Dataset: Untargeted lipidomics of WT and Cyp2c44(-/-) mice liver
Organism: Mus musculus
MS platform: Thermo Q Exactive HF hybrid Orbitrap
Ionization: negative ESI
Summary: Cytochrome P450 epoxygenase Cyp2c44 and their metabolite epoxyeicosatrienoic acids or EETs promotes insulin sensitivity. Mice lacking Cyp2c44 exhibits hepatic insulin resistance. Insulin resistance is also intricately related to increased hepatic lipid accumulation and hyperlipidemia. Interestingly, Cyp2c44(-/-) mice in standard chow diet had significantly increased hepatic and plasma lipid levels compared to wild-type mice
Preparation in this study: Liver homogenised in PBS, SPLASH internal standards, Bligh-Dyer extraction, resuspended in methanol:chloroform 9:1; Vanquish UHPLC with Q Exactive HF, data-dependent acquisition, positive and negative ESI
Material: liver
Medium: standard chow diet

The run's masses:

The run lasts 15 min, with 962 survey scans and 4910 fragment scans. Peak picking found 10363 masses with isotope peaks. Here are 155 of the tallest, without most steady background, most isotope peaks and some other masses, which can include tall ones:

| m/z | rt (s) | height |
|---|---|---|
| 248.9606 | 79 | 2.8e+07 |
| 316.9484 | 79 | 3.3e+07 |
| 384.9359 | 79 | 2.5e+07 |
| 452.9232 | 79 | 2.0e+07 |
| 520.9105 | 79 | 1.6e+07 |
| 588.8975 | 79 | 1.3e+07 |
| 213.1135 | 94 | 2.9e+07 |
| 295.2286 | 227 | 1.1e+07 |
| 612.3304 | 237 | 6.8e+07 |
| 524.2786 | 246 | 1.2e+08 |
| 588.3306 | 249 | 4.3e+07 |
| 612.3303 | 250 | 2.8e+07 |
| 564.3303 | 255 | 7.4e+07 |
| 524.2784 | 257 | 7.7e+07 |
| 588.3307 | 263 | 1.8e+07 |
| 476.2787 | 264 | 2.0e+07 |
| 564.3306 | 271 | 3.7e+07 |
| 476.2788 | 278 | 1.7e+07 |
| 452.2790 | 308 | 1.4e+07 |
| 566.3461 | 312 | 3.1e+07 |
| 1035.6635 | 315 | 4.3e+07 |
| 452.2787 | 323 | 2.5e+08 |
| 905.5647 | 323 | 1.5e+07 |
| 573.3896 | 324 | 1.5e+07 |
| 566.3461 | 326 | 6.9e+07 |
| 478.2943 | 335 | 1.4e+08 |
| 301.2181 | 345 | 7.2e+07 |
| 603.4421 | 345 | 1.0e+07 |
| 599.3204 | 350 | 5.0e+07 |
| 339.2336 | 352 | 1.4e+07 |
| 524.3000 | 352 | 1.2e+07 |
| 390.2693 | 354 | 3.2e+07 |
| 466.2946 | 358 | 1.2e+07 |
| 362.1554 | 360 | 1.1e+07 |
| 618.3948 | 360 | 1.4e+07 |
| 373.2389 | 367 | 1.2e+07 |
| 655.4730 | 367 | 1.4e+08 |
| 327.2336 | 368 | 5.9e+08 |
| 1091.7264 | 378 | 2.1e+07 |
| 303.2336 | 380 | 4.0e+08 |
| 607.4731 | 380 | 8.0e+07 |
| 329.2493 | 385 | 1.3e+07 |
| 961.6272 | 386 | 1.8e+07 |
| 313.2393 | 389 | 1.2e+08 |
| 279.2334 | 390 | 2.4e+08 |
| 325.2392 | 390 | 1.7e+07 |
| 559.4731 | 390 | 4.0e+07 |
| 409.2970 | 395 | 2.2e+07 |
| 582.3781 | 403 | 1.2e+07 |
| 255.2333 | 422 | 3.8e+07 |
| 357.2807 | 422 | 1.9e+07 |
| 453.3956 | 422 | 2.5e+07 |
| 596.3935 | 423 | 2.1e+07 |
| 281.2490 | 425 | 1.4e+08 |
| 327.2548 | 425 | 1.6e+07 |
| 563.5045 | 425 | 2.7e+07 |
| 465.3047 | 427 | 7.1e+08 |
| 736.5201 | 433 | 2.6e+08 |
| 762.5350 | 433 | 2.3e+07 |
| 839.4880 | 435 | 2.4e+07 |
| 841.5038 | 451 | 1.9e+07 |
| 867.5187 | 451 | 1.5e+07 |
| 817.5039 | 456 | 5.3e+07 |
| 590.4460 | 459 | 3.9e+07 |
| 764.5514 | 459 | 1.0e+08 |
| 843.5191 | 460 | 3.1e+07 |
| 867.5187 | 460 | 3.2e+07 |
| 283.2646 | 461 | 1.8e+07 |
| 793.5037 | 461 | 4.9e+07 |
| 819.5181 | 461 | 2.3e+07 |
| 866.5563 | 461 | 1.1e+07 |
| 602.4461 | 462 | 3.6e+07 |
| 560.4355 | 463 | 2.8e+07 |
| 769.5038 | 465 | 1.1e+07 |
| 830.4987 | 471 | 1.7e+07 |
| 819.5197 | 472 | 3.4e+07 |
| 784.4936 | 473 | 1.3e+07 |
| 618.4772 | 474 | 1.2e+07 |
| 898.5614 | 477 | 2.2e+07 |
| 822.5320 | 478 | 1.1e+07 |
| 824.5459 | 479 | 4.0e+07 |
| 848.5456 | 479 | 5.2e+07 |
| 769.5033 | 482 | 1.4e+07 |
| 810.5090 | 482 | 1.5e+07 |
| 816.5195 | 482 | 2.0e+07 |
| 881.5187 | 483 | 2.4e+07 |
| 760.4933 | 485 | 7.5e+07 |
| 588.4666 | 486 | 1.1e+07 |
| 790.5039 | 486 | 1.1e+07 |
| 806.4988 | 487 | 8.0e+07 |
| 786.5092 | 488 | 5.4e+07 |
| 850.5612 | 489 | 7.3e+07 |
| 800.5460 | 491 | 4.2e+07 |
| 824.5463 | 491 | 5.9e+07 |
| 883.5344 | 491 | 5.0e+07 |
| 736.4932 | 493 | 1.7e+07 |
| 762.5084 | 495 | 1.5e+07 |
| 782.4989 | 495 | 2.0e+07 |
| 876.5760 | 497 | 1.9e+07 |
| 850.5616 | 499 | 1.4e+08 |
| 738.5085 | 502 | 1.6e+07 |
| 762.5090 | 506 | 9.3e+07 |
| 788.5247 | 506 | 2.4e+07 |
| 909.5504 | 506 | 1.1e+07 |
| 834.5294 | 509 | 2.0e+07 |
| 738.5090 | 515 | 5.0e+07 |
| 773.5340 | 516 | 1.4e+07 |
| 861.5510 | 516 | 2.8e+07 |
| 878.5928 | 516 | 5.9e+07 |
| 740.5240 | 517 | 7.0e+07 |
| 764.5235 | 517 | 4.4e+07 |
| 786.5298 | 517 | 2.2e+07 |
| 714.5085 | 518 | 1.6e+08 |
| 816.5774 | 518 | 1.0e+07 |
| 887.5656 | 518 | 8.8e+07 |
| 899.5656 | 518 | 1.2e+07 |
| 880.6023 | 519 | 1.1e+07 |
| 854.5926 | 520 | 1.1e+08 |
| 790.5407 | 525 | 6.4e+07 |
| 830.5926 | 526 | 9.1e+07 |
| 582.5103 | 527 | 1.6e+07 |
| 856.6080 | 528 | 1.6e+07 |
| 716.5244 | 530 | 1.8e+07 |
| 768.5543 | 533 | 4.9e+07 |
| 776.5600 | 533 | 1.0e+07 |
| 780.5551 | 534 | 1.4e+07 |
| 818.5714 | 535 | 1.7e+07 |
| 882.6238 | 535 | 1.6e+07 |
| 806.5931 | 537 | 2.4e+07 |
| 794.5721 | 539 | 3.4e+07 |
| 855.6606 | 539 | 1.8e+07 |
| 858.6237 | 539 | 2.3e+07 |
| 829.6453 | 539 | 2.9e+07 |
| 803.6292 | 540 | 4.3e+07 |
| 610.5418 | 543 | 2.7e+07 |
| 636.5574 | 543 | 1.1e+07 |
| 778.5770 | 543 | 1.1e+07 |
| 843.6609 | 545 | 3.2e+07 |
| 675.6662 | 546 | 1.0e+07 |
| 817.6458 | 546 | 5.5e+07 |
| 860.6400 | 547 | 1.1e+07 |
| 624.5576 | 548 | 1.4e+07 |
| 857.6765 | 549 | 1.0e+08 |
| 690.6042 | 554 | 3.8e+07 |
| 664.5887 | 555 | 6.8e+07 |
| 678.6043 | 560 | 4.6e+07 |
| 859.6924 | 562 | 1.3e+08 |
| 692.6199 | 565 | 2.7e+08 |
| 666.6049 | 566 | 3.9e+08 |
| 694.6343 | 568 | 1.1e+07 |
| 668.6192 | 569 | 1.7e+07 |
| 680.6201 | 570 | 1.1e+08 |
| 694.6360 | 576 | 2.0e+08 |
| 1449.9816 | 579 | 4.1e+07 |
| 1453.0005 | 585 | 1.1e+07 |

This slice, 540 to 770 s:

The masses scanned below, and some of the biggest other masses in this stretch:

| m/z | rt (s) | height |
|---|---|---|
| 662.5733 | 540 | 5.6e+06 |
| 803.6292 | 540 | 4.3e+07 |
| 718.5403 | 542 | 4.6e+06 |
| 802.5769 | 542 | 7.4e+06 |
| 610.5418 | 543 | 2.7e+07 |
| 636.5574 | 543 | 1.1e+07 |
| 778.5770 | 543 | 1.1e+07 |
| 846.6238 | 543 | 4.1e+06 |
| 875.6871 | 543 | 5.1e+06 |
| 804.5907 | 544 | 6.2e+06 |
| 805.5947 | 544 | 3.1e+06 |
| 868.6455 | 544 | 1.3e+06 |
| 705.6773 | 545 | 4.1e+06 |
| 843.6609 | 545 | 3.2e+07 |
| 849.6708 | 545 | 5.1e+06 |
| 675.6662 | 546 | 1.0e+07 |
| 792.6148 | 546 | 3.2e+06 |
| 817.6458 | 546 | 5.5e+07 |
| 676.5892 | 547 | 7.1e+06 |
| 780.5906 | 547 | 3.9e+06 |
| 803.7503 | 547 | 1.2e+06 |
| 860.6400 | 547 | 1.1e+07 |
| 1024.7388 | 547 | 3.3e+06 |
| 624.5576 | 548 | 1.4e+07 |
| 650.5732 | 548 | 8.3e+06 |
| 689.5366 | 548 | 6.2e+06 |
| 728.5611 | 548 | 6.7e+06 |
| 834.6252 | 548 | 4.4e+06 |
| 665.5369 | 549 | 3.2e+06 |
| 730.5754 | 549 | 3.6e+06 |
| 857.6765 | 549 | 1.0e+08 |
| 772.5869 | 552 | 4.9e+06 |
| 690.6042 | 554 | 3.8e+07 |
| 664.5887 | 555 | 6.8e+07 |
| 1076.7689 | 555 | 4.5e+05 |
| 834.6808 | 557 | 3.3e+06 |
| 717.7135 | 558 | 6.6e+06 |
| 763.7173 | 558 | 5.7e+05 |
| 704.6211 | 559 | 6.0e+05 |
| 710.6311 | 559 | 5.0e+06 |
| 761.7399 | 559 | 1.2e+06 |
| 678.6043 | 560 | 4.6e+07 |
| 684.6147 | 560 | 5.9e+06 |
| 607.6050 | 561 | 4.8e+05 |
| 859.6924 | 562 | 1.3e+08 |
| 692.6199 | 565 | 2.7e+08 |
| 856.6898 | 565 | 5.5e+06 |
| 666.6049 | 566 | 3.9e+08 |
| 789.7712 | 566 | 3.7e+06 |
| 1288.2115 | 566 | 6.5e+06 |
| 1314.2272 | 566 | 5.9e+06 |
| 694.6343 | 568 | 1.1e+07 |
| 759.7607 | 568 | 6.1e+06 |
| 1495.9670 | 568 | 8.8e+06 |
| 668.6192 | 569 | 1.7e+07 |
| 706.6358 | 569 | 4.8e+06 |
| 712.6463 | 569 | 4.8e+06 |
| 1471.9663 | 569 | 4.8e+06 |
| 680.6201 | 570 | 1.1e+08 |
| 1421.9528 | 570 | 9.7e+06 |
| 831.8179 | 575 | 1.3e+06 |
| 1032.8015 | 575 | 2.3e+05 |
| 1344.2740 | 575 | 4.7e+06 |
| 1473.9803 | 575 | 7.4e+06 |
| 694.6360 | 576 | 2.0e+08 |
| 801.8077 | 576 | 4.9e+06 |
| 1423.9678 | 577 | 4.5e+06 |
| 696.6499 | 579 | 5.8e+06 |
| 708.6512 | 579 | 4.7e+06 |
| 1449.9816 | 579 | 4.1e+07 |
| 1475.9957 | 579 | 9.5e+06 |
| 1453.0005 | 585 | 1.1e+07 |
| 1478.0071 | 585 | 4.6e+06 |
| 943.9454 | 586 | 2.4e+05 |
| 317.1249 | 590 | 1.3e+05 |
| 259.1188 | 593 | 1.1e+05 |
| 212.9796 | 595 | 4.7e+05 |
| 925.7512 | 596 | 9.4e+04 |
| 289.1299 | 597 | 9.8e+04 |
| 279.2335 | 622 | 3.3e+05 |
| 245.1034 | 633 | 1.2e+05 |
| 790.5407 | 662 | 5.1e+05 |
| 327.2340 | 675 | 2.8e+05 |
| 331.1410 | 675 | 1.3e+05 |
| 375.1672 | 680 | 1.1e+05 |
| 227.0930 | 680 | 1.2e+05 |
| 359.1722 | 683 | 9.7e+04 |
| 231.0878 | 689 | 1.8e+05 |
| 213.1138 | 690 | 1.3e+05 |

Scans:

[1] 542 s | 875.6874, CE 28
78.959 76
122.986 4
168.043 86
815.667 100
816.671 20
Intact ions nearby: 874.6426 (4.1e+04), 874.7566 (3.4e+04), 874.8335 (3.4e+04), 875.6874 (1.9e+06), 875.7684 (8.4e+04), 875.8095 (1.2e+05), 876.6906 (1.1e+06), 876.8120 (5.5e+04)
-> Probably SM 42:1;O3, C47H95N2O7P, as [M+HCOO]-.
Peaks:
- m/z 78.959 O3P-
- m/z 168.043 C4H11NO4P-
- m/z 815.667 C46H92N2O7P- loss of C2H4O2

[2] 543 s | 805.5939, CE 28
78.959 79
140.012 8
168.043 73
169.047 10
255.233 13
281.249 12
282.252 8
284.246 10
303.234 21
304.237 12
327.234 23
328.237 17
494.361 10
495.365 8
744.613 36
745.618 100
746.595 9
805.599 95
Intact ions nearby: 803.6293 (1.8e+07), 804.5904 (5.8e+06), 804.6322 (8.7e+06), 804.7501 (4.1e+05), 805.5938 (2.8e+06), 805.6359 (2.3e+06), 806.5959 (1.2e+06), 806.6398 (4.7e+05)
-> Ion formula probably C47H83NO7P-. Class: Glycerophospholipids. What was isolated is the M+1 isotope of that ion.

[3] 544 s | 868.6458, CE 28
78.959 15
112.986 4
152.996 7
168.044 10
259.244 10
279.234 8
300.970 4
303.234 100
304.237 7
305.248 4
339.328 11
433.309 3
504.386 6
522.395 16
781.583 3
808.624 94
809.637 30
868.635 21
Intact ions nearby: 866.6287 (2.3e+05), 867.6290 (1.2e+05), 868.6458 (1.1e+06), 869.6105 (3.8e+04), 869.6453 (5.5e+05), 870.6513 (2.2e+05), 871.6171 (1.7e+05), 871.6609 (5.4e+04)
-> A weak lead: PC O-40:4, C48H90NO7P, [M+HCOO]-.
Peaks:
- m/z 78.959 O3P-
- m/z 152.996 C3H6O5P-
- m/z 168.044 C4H11NO4P-
- m/z 259.244 C19H31-
- m/z 279.234 C18H31O2-
- m/z 303.234 C20H31O2-
- m/z 339.328 C22H43O2-
- m/z 522.395 C27H57NO6P-
- m/z 808.624 C47H87NO7P- loss of C2H4O2
- m/z 868.635 precursor

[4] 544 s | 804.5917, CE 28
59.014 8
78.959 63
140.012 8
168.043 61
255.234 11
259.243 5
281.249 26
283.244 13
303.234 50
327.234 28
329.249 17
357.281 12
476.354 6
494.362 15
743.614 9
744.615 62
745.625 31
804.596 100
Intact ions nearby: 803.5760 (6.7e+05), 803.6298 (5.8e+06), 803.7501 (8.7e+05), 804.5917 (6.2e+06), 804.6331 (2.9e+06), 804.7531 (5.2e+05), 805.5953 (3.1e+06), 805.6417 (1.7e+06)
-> Probably PE O-42:6, C47H84NO7P, as [M-H]-.
Peaks:
- m/z 59.014 C2H3O2-
- m/z 78.959 O3P-
- m/z 140.012 C2H7NO4P-
- m/z 168.043 C4H11NO4P-
- m/z 255.234 C16H31O2-
- m/z 259.243 C19H31-
- m/z 281.249 C18H33O2-
- m/z 283.244 C21H31-
- m/z 303.234 C20H31O2-
- m/z 327.234 C22H31O2-
- m/z 329.249 C22H33O2-
- m/z 357.281 C24H37O2-
- m/z 494.362 C25H53NO6P-
- m/z 804.596 precursor

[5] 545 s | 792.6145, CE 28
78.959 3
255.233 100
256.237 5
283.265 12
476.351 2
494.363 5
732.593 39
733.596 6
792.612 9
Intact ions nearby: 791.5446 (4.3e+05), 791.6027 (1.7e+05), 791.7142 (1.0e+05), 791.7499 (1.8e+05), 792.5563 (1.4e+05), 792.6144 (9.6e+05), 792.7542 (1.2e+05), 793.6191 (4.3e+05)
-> A weak lead: PC O-34:0, C42H86NO7P, [M+HCOO]-.
Peaks:
- m/z 255.233 C16H31O2-
- m/z 283.265 C18H35O2-
- m/z 494.363 C25H53NO6P-
- m/z 732.593 C41H83NO7P- loss of C2H4O2
- m/z 792.612 precursor

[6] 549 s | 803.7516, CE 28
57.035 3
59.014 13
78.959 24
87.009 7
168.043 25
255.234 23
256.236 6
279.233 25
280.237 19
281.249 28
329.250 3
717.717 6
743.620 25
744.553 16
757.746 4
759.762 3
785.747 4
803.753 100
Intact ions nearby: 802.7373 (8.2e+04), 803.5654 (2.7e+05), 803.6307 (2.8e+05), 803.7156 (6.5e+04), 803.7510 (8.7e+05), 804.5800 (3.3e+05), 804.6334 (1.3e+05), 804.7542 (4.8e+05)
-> Ion formula probably C52H99O5-.
Peaks:
- m/z 57.035 C3H5O-
- m/z 59.014 C2H3O2-
- m/z 87.009 C3H3O3-
- m/z 168.043 C8H8O4-•
- m/z 255.234 C16H31O2-
- m/z 279.233 C18H31O2-
- m/z 281.249 C18H33O2-
- m/z 329.250 C22H33O2-
- m/z 717.717 C48H93O3- loss of C4H6O2
- m/z 757.746 C51H97O3- loss of CH2O2
- m/z 759.762 C51H99O3- loss of CO2
- m/z 803.753 precursor

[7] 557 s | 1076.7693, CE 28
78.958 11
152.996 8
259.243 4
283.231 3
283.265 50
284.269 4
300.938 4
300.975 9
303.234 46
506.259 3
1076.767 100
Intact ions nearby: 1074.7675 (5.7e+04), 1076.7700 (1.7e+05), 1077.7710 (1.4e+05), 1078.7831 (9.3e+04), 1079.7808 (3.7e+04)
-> [M+Na-2H]- of C63H110NO9P; a weak lead is CCC=CCC=CCC=CCC=CCC=CCC=CCCC(=O)OCC(COP(=O)(O)OCCNC(=O)CCCCCCCCC)OC(=O)CCCCCCCCCCCCCCCC=CCCCCCCCC or something close to it. This ion alone may not settle the call.
Peaks:
- m/z 78.958 O3P-
- m/z 259.243 C19H31-
- m/z 283.265 C18H35O2-
- m/z 300.975 C8H7NaO9P-
- m/z 303.234 C20H31O2-
- m/z 1076.767 precursor

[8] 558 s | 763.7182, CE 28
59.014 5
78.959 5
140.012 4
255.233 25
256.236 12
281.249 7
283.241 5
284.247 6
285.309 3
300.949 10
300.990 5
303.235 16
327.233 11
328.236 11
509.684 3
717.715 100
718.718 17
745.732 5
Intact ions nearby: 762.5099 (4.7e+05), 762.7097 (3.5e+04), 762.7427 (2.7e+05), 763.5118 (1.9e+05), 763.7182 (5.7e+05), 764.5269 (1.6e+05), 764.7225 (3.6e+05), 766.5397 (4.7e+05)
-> Mass differences fit CH2O2 to 717.715. Fragments with one fitting formula: 59.014 C2H3O2-. No formula scored well. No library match.

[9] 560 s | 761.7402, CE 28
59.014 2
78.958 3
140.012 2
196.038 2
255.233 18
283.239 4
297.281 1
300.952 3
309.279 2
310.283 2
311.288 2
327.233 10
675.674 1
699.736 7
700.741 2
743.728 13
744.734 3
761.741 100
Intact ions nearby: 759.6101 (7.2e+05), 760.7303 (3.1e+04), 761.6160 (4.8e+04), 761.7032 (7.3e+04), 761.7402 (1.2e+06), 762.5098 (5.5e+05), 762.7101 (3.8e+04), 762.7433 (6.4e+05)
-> Likely formula C50H98O4 ([M-H]-, ion C50H97O4-).

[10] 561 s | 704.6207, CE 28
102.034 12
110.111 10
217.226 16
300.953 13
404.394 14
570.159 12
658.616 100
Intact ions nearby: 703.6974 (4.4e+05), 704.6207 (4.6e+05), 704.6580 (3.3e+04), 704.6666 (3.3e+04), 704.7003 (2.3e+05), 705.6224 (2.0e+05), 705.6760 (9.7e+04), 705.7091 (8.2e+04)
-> Ion formula probably C44H82NO5-.
Peaks:
- m/z 102.034 C7H4N-
- m/z 658.616 C43H80NO3- loss of CH2O2

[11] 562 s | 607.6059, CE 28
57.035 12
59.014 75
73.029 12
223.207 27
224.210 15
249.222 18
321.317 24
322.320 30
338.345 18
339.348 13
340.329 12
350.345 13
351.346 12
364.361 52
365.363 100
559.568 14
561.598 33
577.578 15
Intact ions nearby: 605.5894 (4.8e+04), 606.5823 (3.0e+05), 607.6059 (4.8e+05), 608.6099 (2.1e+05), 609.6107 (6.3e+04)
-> Fragments with one fitting formula: 59.014 C2H3O2-, 57.035 C3H5O-. No formula scored well. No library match.

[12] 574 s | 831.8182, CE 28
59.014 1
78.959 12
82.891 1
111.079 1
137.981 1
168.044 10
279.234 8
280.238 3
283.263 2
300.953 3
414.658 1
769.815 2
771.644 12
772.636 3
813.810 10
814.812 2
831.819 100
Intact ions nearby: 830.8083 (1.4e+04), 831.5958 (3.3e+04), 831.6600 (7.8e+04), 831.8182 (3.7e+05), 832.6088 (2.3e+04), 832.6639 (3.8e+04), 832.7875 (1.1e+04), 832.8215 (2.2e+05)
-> Mass differences fit H2O to 813.810. Fragments with one fitting formula: 59.014 C2H3O2-. No formula scored well. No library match.

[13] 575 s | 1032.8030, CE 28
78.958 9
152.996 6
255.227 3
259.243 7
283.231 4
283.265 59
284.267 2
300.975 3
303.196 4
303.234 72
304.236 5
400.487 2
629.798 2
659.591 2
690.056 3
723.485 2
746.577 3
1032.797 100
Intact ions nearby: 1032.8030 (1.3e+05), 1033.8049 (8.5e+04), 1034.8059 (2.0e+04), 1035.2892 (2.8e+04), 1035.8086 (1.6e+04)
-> Likely formula C61H112NO9P ([M-H]-, ion C61H111NO9P-). Class: Glycerophospholipids.
Peaks:
- m/z 78.958 O3P-
- m/z 152.996 C3H6O5P-
- m/z 259.243 C19H31-
- m/z 283.265 C18H35O2-
- m/z 300.975 C10H6O9P-
- m/z 303.196 C19H27O3-
- m/z 303.234 C20H31O2-
- m/z 1032.797 precursor

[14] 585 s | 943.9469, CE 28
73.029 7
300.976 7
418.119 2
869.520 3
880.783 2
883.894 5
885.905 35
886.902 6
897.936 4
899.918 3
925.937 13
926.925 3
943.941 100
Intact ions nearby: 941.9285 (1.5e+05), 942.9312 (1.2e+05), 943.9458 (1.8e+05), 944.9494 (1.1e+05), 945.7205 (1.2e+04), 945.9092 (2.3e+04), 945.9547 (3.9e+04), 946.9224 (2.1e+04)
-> Mass differences fit H2O to 925.937. Fragments with one fitting formula: 73.029 C3H5O2-. No formula scored well. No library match.

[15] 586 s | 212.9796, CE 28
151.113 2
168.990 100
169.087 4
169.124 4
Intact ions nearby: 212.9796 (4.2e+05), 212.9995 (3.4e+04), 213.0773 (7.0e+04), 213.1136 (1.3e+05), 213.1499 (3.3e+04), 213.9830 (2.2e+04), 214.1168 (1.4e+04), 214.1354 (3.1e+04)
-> Tentatively PFBA, O=C(O)C(F)(F)C(F)(F)C(F)(F)F (C4HF7O2, [M-H]-).
Peaks:
- m/z 168.990 C3F7- loss of CO2
Possible structures for C4HF7O2 [M-H]- (probability):
- PFBA, O=C(O)C(F)(F)C(F)(F)C(F)(F)F (58%)
- other (42%)

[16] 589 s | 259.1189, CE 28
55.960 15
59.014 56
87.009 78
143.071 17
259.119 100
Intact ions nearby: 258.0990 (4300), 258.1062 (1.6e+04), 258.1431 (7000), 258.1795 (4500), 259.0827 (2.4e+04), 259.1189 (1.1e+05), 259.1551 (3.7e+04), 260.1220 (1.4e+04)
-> Composition C12H19O6-; not identified further.
Peaks:
- m/z 59.014 C2H3O2-
- m/z 87.009 C3H3O3-
- m/z 143.071 C7H11O3-
- m/z 259.119 precursor

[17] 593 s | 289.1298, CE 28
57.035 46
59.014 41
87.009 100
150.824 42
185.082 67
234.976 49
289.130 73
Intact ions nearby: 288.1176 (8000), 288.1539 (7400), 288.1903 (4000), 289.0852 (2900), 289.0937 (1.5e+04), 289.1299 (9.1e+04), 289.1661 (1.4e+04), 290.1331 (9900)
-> Composition C13H21O7-; not identified further.
Peaks:
- m/z 57.035 C3H5O-
- m/z 59.014 C2H3O2-
- m/z 87.009 C3H3O3-
- m/z 185.082 C9H13O4-
- m/z 289.130 precursor

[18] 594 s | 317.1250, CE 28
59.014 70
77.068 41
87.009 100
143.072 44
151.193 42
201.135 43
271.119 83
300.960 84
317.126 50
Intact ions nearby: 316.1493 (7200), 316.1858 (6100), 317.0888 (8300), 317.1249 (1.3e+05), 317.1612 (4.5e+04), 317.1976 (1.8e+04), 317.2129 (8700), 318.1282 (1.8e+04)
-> Composition C14H21O8-; not identified further.
Peaks:
- m/z 59.014 C2H3O2-
- m/z 87.009 C3H3O3-
- m/z 143.072 C7H11O3-
- m/z 271.119 C13H19O6- loss of CH2O2
- m/z 317.126 precursor

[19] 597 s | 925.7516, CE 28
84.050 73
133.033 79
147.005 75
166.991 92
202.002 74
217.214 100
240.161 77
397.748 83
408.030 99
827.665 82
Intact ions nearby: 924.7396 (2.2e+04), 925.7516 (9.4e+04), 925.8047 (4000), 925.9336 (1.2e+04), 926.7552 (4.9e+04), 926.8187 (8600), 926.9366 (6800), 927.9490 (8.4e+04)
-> Ion formula probably C58H101O8-. Much of the strong signal is not assigned to this ion.

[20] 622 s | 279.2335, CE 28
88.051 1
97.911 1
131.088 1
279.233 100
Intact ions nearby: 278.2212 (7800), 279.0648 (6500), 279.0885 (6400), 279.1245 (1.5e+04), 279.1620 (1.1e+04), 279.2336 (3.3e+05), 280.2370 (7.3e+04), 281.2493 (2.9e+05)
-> Composition C18H31O2-; not identified further. Possibly formed in the source.

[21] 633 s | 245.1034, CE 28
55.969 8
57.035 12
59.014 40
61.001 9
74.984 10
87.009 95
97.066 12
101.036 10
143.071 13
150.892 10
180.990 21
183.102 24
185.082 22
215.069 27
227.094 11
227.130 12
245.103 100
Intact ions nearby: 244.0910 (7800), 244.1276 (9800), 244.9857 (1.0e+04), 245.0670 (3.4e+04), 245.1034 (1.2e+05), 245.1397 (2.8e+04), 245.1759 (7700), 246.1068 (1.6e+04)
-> Mass differences fit C2H4O2 to 185.082. Tentative formulas, best first: C11H17O6- 0.92. If C11H17O6-: assigned ions: 185.082 C9H13O4-, 143.071 C7H11O3-, 97.066 C6H9O-, 87.009 C3H3O3-, 59.014 C2H3O2-, 57.035 C3H5O-. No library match.

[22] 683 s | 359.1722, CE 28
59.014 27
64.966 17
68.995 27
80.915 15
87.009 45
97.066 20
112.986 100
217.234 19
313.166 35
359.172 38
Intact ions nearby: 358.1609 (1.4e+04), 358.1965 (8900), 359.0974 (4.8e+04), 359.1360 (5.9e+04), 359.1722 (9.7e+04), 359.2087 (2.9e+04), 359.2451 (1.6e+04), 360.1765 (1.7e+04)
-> Mass differences fit CH2O2 to 313.166. Fragments with one fitting formula: 87.009 C3H3O3-, 59.014 C2H3O2-. No formula scored well. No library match. The spectrum may be mixed.

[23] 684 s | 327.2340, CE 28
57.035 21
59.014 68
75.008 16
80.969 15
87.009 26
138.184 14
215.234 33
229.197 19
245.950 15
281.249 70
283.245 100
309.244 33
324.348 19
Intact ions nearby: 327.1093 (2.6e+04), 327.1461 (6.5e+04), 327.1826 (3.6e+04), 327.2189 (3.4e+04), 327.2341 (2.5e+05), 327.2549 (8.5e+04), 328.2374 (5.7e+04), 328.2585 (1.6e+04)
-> Ion formula probably C22H31O2-. Possibly formed in the source. The spectrum may be mixed.

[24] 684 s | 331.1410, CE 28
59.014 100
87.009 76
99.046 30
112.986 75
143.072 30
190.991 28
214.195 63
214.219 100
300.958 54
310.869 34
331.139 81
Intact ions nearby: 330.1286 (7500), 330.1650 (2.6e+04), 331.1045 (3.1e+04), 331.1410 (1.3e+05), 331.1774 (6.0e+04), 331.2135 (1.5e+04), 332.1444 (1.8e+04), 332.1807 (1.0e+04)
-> Ion formula probably C15H23O8-. This ion alone may not settle the call.

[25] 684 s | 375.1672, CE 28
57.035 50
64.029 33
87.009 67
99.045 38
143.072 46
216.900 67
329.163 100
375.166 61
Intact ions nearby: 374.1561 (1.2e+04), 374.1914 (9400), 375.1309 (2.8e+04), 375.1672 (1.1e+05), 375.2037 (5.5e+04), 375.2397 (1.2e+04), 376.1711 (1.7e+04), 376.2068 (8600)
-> Ion formula probably C17H27O9-. A better scan would help confirm this. The spectrum may be mixed.
Peaks:
- m/z 57.035 C3H5O-
- m/z 87.009 C3H3O3-
- m/z 99.045 C5H7O2-
- m/z 143.072 C7H11O3-
- m/z 375.166 precursor

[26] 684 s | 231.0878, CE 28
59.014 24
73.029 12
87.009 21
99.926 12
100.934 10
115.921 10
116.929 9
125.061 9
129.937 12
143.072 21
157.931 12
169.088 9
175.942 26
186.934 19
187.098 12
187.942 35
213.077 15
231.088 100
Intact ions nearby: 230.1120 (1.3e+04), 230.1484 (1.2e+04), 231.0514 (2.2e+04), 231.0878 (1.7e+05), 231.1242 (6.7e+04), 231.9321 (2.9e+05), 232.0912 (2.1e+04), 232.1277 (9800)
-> Composition C10H15O6-; not identified further.

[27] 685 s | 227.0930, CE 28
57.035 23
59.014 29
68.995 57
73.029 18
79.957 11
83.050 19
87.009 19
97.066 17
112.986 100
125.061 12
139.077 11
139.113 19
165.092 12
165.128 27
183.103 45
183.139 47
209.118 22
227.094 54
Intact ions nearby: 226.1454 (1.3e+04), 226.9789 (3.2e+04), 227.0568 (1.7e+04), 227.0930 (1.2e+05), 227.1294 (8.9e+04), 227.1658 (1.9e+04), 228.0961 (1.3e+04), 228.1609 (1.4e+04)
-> Ion formula probably C11H15O5-. The spectrum may be mixed.

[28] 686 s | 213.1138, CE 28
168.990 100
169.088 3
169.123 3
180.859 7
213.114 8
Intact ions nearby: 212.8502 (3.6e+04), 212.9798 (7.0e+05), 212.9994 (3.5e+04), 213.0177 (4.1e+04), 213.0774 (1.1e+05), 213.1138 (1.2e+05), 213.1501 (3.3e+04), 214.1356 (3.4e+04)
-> Composition C11H17O4-; not identified further. This ion alone may not settle the call. Much of the strong signal is not assigned to this ion. The spectrum may be mixed.

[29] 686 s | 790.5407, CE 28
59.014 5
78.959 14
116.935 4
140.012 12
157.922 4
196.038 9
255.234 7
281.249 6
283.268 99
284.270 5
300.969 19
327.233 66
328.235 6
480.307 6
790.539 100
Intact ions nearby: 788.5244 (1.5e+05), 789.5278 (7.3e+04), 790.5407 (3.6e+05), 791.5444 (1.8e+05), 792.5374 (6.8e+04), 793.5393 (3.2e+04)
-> Composition C45H77NO8P-; not identified further.

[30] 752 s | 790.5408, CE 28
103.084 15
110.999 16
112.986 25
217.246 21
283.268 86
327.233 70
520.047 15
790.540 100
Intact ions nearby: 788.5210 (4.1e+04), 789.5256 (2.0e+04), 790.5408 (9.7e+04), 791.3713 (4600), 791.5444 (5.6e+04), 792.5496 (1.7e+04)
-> Ion formula probably C45H77NO8P-.

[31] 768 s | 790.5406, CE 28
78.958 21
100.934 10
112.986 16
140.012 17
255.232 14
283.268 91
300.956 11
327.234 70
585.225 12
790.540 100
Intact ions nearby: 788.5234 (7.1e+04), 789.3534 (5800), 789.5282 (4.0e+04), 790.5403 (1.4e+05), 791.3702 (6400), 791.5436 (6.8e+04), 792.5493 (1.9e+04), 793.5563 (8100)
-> Composition C45H77NO8P-; not identified further.

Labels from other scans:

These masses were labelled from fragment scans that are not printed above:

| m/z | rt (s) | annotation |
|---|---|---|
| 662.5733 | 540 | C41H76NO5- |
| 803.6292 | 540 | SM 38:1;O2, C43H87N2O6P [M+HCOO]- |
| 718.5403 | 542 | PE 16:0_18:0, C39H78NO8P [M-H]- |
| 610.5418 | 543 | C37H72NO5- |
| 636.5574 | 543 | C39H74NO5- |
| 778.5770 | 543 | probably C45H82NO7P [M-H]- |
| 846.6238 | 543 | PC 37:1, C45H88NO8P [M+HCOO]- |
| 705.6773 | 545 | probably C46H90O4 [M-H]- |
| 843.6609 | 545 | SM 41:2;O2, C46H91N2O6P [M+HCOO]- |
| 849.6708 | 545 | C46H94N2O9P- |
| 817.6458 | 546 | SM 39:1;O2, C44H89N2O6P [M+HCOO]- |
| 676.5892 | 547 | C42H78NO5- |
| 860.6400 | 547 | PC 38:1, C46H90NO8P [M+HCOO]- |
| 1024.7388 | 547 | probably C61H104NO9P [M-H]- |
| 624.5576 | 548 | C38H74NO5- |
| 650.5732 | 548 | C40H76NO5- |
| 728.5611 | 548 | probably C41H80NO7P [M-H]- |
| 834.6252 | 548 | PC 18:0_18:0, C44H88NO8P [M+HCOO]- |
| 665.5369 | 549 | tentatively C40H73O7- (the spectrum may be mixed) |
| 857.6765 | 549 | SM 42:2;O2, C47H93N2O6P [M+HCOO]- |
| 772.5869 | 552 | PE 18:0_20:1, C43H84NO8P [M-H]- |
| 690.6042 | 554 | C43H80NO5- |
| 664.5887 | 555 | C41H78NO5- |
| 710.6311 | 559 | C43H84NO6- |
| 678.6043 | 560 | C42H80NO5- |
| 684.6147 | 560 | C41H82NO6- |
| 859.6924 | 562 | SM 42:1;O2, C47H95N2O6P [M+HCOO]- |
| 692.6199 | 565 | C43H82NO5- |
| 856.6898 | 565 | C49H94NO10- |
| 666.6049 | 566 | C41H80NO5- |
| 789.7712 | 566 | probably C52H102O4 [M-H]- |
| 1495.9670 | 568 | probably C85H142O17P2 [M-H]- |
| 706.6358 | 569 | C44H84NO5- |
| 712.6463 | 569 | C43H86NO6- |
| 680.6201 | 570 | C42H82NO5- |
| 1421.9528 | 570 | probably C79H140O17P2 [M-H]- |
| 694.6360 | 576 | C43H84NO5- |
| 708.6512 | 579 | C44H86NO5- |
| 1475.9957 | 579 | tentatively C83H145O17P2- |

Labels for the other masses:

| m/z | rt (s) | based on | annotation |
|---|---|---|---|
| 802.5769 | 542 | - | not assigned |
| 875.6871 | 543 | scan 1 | likely SM 42:1;O3, C47H95N2O7P [M+HCOO]- |
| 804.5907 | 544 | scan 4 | likely PE O-42:6, C47H84NO7P [M-H]- |
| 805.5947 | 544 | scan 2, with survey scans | probably an isotope peak of 804.5907 |
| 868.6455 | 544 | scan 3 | tentatively PC O-40:4, C48H90NO7P [M+HCOO]- |
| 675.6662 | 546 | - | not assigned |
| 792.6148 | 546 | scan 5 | tentatively PC O-34:0, C42H86NO7P [M+HCOO]- |
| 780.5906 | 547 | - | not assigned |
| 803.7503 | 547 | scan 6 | tentatively C52H99O5- |
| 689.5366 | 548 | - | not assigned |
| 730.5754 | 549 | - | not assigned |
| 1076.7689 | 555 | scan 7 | tentatively CCC=CCC=CCC=CCC=CCC=CCC=CCCC(=O)OCC(COP(=O)(O)OCCNC(=O)CCCCCCCCC)OC(=O)CCCCCCCCCCCCCCCC=CCCCCCCCC or an isomer, C63H110NO9P [M+Na-2H]- |
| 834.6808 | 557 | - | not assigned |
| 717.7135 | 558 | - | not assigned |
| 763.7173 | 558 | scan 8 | not assigned |
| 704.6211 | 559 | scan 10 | tentatively C44H82NO5- |
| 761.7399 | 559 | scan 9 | probably C50H98O4 [M-H]- |
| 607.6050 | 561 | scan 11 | not assigned |
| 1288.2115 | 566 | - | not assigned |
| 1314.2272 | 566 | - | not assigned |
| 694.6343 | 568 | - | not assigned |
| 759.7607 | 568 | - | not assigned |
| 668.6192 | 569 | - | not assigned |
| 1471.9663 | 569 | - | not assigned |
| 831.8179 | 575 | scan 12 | not assigned |
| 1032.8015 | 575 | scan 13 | probably C61H112NO9P [M-H]- |
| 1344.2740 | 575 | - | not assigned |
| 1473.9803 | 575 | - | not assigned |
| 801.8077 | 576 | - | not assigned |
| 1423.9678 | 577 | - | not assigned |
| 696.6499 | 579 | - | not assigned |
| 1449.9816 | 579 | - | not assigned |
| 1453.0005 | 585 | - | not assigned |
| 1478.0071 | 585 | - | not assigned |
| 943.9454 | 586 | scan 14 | not assigned |
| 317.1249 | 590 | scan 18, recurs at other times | C14H21O8- (perhaps background, or a peak's tail) |
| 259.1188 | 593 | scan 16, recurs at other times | C12H19O6- (perhaps background, or a peak's tail) |
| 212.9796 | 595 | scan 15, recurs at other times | tentatively PFBA, C4HF7O2 [M-H]-, usually a lab contaminant (perhaps background, or a peak's tail) |
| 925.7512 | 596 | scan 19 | tentatively C58H101O8- (the spectrum may be mixed) |
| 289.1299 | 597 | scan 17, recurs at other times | C13H21O7- (perhaps background, or a peak's tail) |
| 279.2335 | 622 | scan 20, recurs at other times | probably C18H31O2- (perhaps background, or a peak's tail) |
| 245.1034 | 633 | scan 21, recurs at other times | not assigned (perhaps background, or a peak's tail) |
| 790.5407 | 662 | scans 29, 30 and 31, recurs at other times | probably C45H77NO8P- (perhaps background, or a peak's tail) |
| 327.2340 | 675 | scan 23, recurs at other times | tentatively C22H31O2- (the spectrum may be mixed) (perhaps background, or a peak's tail) |
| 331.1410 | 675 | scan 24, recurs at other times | tentatively C15H23O8- (perhaps background, or a peak's tail) |
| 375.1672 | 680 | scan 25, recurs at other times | tentatively C17H27O9- (the spectrum may be mixed) (perhaps background, or a peak's tail) |
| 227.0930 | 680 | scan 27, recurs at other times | tentatively C11H15O5- (the spectrum may be mixed) (perhaps background, or a peak's tail) |
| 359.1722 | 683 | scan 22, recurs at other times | not assigned (perhaps background, or a peak's tail) |
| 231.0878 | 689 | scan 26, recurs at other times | probably C10H15O6- (perhaps background, or a peak's tail) |
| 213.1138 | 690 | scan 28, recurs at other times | probably C11H17O4- (the spectrum may be mixed) (perhaps background, or a peak's tail) |